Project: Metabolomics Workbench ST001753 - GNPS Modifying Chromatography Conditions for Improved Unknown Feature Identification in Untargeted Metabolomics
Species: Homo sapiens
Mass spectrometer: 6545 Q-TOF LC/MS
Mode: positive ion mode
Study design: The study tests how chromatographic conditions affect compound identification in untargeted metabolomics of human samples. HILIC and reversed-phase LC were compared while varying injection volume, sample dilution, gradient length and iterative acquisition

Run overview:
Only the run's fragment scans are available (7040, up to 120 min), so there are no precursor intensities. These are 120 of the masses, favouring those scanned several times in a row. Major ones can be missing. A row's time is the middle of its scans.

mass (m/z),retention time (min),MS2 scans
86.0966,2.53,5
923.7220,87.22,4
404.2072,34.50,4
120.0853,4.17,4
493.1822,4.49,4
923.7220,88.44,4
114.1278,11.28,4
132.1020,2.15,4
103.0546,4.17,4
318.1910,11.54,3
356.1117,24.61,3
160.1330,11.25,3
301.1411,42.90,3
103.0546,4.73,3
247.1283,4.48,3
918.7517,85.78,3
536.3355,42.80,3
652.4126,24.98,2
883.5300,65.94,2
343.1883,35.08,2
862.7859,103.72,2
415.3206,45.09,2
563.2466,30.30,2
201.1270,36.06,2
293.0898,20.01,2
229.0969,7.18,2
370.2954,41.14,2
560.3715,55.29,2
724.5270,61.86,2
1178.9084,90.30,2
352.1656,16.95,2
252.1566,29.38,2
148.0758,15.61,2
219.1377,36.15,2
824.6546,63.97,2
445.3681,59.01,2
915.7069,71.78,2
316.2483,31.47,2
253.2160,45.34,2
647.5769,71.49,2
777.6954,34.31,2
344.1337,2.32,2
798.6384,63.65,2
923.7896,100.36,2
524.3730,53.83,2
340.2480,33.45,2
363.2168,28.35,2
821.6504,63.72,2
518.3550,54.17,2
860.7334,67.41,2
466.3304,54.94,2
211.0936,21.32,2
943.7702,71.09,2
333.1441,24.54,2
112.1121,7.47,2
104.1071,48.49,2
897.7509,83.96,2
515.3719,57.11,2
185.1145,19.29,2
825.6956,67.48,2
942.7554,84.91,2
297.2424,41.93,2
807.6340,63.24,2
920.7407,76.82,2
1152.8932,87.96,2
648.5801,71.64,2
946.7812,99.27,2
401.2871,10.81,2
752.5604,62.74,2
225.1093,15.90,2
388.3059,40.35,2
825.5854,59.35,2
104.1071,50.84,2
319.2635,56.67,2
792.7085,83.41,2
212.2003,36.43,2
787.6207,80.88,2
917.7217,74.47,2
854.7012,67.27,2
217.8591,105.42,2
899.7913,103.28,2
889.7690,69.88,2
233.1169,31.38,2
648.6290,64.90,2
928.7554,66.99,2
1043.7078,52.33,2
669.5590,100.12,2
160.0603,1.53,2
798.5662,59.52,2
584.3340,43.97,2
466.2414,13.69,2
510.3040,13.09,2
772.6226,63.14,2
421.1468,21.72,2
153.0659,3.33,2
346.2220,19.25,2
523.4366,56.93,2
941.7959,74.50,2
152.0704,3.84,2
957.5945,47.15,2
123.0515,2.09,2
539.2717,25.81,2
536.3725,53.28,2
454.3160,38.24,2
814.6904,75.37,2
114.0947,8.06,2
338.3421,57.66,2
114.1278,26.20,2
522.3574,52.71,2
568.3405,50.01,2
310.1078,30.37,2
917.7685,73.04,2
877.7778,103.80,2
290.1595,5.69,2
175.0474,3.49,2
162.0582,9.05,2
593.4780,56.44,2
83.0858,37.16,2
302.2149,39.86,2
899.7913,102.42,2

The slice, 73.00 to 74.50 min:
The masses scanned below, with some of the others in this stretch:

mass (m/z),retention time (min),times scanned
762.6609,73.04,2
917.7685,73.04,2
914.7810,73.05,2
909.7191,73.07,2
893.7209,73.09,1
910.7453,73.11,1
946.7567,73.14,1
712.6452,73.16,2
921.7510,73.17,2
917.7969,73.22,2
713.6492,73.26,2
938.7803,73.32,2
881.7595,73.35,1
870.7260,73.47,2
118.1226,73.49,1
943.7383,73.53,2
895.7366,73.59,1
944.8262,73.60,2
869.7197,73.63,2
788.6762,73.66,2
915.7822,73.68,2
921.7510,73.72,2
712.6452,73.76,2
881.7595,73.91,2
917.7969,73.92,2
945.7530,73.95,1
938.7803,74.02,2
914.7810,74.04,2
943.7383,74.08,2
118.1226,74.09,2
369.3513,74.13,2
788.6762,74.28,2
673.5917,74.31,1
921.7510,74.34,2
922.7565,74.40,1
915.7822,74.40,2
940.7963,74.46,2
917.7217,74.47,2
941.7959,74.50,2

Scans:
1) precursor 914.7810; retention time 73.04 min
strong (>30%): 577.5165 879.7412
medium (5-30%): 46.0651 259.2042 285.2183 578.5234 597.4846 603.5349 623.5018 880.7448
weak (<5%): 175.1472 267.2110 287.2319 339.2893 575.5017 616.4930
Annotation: Losses from the precursor: H2O + NH3 to 879.7412. Best ion formula, uncertain: C57H104NO7+.

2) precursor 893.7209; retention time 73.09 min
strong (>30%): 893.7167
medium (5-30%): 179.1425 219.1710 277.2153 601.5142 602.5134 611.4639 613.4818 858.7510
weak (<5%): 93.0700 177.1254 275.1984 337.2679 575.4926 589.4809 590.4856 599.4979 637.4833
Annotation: Best ion formula, uncertain: C57H97O7+. This ion alone may not settle the call.

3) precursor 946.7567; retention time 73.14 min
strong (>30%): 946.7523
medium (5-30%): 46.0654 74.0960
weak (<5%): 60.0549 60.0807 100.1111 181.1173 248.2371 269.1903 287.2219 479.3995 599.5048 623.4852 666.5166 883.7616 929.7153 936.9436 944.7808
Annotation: By mass alone: 100.1111 C6H14N+, 74.0960 C4H12N+, 60.0807 C3H10N+, 46.0654 C2H8N+.

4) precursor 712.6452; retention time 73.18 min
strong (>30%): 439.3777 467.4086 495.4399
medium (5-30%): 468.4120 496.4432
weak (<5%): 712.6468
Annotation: [M+NH4]+ of TG 40:0, C43H82O6 (rule-based lipid annotation).

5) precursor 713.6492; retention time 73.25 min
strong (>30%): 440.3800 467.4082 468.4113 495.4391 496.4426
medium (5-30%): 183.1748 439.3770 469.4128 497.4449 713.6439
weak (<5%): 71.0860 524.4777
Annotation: Best ion formula, uncertain: C43H86NO6+. The selected precursor is its M+1 isotope peak.

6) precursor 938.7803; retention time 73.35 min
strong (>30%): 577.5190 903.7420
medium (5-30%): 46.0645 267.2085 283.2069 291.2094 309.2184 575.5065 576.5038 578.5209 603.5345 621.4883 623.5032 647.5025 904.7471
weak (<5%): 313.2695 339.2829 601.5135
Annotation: Losses from the precursor: H2O + NH3 to 903.7420. By mass alone: 46.0645 C2H8N+.

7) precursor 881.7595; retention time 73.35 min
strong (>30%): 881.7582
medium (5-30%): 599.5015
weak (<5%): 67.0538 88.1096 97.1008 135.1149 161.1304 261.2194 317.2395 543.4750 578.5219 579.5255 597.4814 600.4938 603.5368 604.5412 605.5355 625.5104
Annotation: Best ion formula, uncertain: C57H101O6+.

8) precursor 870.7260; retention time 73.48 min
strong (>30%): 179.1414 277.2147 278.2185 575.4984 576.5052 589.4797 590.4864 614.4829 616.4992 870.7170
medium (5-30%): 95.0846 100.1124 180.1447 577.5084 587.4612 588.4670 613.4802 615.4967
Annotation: By mass alone: 100.1124 C6H14N+, 95.0846 C7H11+.

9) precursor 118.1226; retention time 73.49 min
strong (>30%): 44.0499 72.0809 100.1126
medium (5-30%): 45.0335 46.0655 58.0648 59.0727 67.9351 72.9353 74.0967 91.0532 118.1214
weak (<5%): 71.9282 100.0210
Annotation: Level 2: N,N-Diethylethanolamine | C6H15NO | [M+H]+ | CCN(CC)CCO A positional isomer or stereoisomer could give the same spectrum. Belongs to Organic nitrogen compounds / Organonitrogen compounds.

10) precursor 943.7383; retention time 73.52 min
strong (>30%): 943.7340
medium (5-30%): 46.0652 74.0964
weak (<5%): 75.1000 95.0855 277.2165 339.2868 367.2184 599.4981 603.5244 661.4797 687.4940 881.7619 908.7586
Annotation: By mass alone: 95.0855 C7H11+, 74.0964 C4H12N+, 46.0652 C2H8N+.

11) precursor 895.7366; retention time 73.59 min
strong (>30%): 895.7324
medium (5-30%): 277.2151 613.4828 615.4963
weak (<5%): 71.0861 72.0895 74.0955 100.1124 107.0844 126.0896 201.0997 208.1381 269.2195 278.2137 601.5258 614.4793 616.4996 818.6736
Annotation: By mass alone: 100.1124 C6H14N+, 71.0861 C5H11+.

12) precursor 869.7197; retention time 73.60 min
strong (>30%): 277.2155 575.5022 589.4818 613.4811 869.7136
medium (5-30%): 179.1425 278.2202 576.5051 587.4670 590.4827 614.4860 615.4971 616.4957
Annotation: Best ion formula, uncertain: C55H97O7+.

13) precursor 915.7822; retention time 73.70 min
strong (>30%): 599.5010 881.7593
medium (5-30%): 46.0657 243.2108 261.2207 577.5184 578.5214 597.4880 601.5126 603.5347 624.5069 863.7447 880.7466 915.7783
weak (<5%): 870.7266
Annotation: Losses from the precursor: H2O + NH3 to 880.7466. By mass alone: 46.0657 C2H8N+.

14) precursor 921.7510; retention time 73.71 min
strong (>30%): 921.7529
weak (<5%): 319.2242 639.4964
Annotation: Best ion formula, uncertain: C57H102NaO7+.

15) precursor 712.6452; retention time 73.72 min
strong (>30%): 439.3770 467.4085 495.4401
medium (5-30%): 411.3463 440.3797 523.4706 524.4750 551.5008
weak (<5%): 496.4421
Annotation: Level 3: TG 40:0 | C43H82O6 | [M+NH4]+.

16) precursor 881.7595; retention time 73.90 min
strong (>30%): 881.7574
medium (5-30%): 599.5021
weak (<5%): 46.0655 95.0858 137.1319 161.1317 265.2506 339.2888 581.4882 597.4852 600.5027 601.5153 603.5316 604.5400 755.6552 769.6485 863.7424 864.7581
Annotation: Likely formula C57H100O6 ([M+H]+, ion C57H101O6+). Confidence 0.71.

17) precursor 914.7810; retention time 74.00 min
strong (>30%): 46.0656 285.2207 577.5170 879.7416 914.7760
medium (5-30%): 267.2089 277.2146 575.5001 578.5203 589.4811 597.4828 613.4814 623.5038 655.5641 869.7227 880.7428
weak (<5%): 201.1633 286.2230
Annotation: Losses from the precursor: H2O + NH3 to 879.7416. Best ion formula, uncertain: C57H104NO7+. Confidence 0.65.

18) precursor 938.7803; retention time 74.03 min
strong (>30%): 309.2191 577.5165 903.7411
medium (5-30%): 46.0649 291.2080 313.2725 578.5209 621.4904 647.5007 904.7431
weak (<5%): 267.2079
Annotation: Losses from the precursor: H2O + NH3 to 903.7411. By mass alone: 46.0649 C2H8N+.

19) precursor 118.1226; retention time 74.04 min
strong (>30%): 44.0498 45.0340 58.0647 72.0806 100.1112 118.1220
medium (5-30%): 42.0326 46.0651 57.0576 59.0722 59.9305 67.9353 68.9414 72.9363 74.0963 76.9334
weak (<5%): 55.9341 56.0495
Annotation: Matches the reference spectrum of N,N-Diethylethanolamine. Formula C6H15NO, ion [M+H]+, structure CCN(CC)CCO. Compound class: Organonitrogen compounds.

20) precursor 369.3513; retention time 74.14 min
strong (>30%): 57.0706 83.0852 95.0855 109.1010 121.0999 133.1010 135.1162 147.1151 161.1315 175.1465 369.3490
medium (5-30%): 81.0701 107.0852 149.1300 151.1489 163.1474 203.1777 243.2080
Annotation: [M+H-2H2O]+ of C27H48O2; a weak lead is 5-beta-cholestan-3-beta,6-beta-diol, CC(C)CCCC(C)C1CCC2C3CC(O)C4CC(O)CCC4(C)C3CCC12C or something close to it. Confidence 0.67. Class: Steroids and steroid derivatives.

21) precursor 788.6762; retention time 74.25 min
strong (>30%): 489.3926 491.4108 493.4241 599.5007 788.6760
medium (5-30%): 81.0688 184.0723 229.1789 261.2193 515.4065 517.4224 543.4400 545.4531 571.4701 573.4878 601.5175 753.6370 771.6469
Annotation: [M+NH4]+ of TG 46:4, C49H86O6 (rule-based lipid annotation).

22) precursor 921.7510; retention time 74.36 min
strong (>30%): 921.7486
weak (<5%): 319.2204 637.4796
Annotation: The ion is C57H102NaO7+. This ion alone may not settle the call.

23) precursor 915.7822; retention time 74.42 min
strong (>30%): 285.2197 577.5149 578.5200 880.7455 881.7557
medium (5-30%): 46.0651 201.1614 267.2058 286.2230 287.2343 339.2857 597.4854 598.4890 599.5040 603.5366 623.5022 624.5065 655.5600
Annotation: Losses from the precursor: H2O + NH3 to 880.7455. By mass alone: 46.0651 C2H8N+.

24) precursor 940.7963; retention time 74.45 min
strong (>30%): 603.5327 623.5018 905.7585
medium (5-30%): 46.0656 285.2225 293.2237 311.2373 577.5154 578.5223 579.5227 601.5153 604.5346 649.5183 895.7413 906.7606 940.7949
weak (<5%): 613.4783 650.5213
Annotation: Losses from the precursor: H2O + NH3 to 905.7585. Best ion formula, uncertain: C59H106NO7+. Confidence 0.59.

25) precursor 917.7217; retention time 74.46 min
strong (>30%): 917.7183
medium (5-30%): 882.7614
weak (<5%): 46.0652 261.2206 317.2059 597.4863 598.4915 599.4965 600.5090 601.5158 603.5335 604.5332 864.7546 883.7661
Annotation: Best ion formula, uncertain: C57H98NaO7+.

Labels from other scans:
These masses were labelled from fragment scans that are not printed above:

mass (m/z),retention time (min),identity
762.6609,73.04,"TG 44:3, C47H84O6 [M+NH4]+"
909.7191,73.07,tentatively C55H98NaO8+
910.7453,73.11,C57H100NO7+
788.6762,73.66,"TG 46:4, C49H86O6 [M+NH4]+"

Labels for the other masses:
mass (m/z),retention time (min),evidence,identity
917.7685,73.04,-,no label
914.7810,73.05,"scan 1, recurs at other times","tentatively C57H104NO7+ (perhaps background, or a peak's tail)"
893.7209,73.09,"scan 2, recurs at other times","tentatively C57H97O7+ (perhaps background, or a peak's tail)"
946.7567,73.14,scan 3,no label
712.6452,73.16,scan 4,"TG 40:0, C43H82O6 [M+NH4]+"
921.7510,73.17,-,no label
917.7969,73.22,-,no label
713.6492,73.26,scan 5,perhaps an isotope peak of C43H86NO6+
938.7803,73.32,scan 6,no label
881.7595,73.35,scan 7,tentatively C57H101O6+
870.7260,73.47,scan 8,no label
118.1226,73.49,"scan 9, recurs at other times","putatively N,N-Diethylethanolamine, C6H15NO [M+H]+, usually a lab contaminant (perhaps background, or a peak's tail)"
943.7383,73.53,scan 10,no label
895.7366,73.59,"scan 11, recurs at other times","no label (perhaps background, or a peak's tail)"
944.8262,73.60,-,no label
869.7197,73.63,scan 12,tentatively C55H97O7+
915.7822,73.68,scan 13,no label
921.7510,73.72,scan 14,tentatively C57H102NaO7+
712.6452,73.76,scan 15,"TG 40:0, C43H82O6 [M+NH4]+"
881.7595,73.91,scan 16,probably C57H100O6 [M+H]+
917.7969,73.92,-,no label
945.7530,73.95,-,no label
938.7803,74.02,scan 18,no label
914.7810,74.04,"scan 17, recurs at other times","tentatively C57H104NO7+ (perhaps background, or a peak's tail)"
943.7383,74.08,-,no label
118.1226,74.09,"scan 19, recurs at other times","putatively N,N-Diethylethanolamine, C6H15NO [M+H]+, usually a lab contaminant (perhaps background, or a peak's tail)"
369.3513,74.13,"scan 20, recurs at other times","tentatively 5-beta-cholestan-3-beta,6-beta-diol or an isomer, C27H48O2 [M+H-2H2O]+ (perhaps background, or a peak's tail)"
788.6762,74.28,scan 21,"TG 46:4, C49H86O6 [M+NH4]+"
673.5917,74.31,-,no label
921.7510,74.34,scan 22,probably C57H102NaO7+
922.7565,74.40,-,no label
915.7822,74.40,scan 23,no label
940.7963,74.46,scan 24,tentatively C59H106NO7+
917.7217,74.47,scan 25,tentatively C57H98NaO7+
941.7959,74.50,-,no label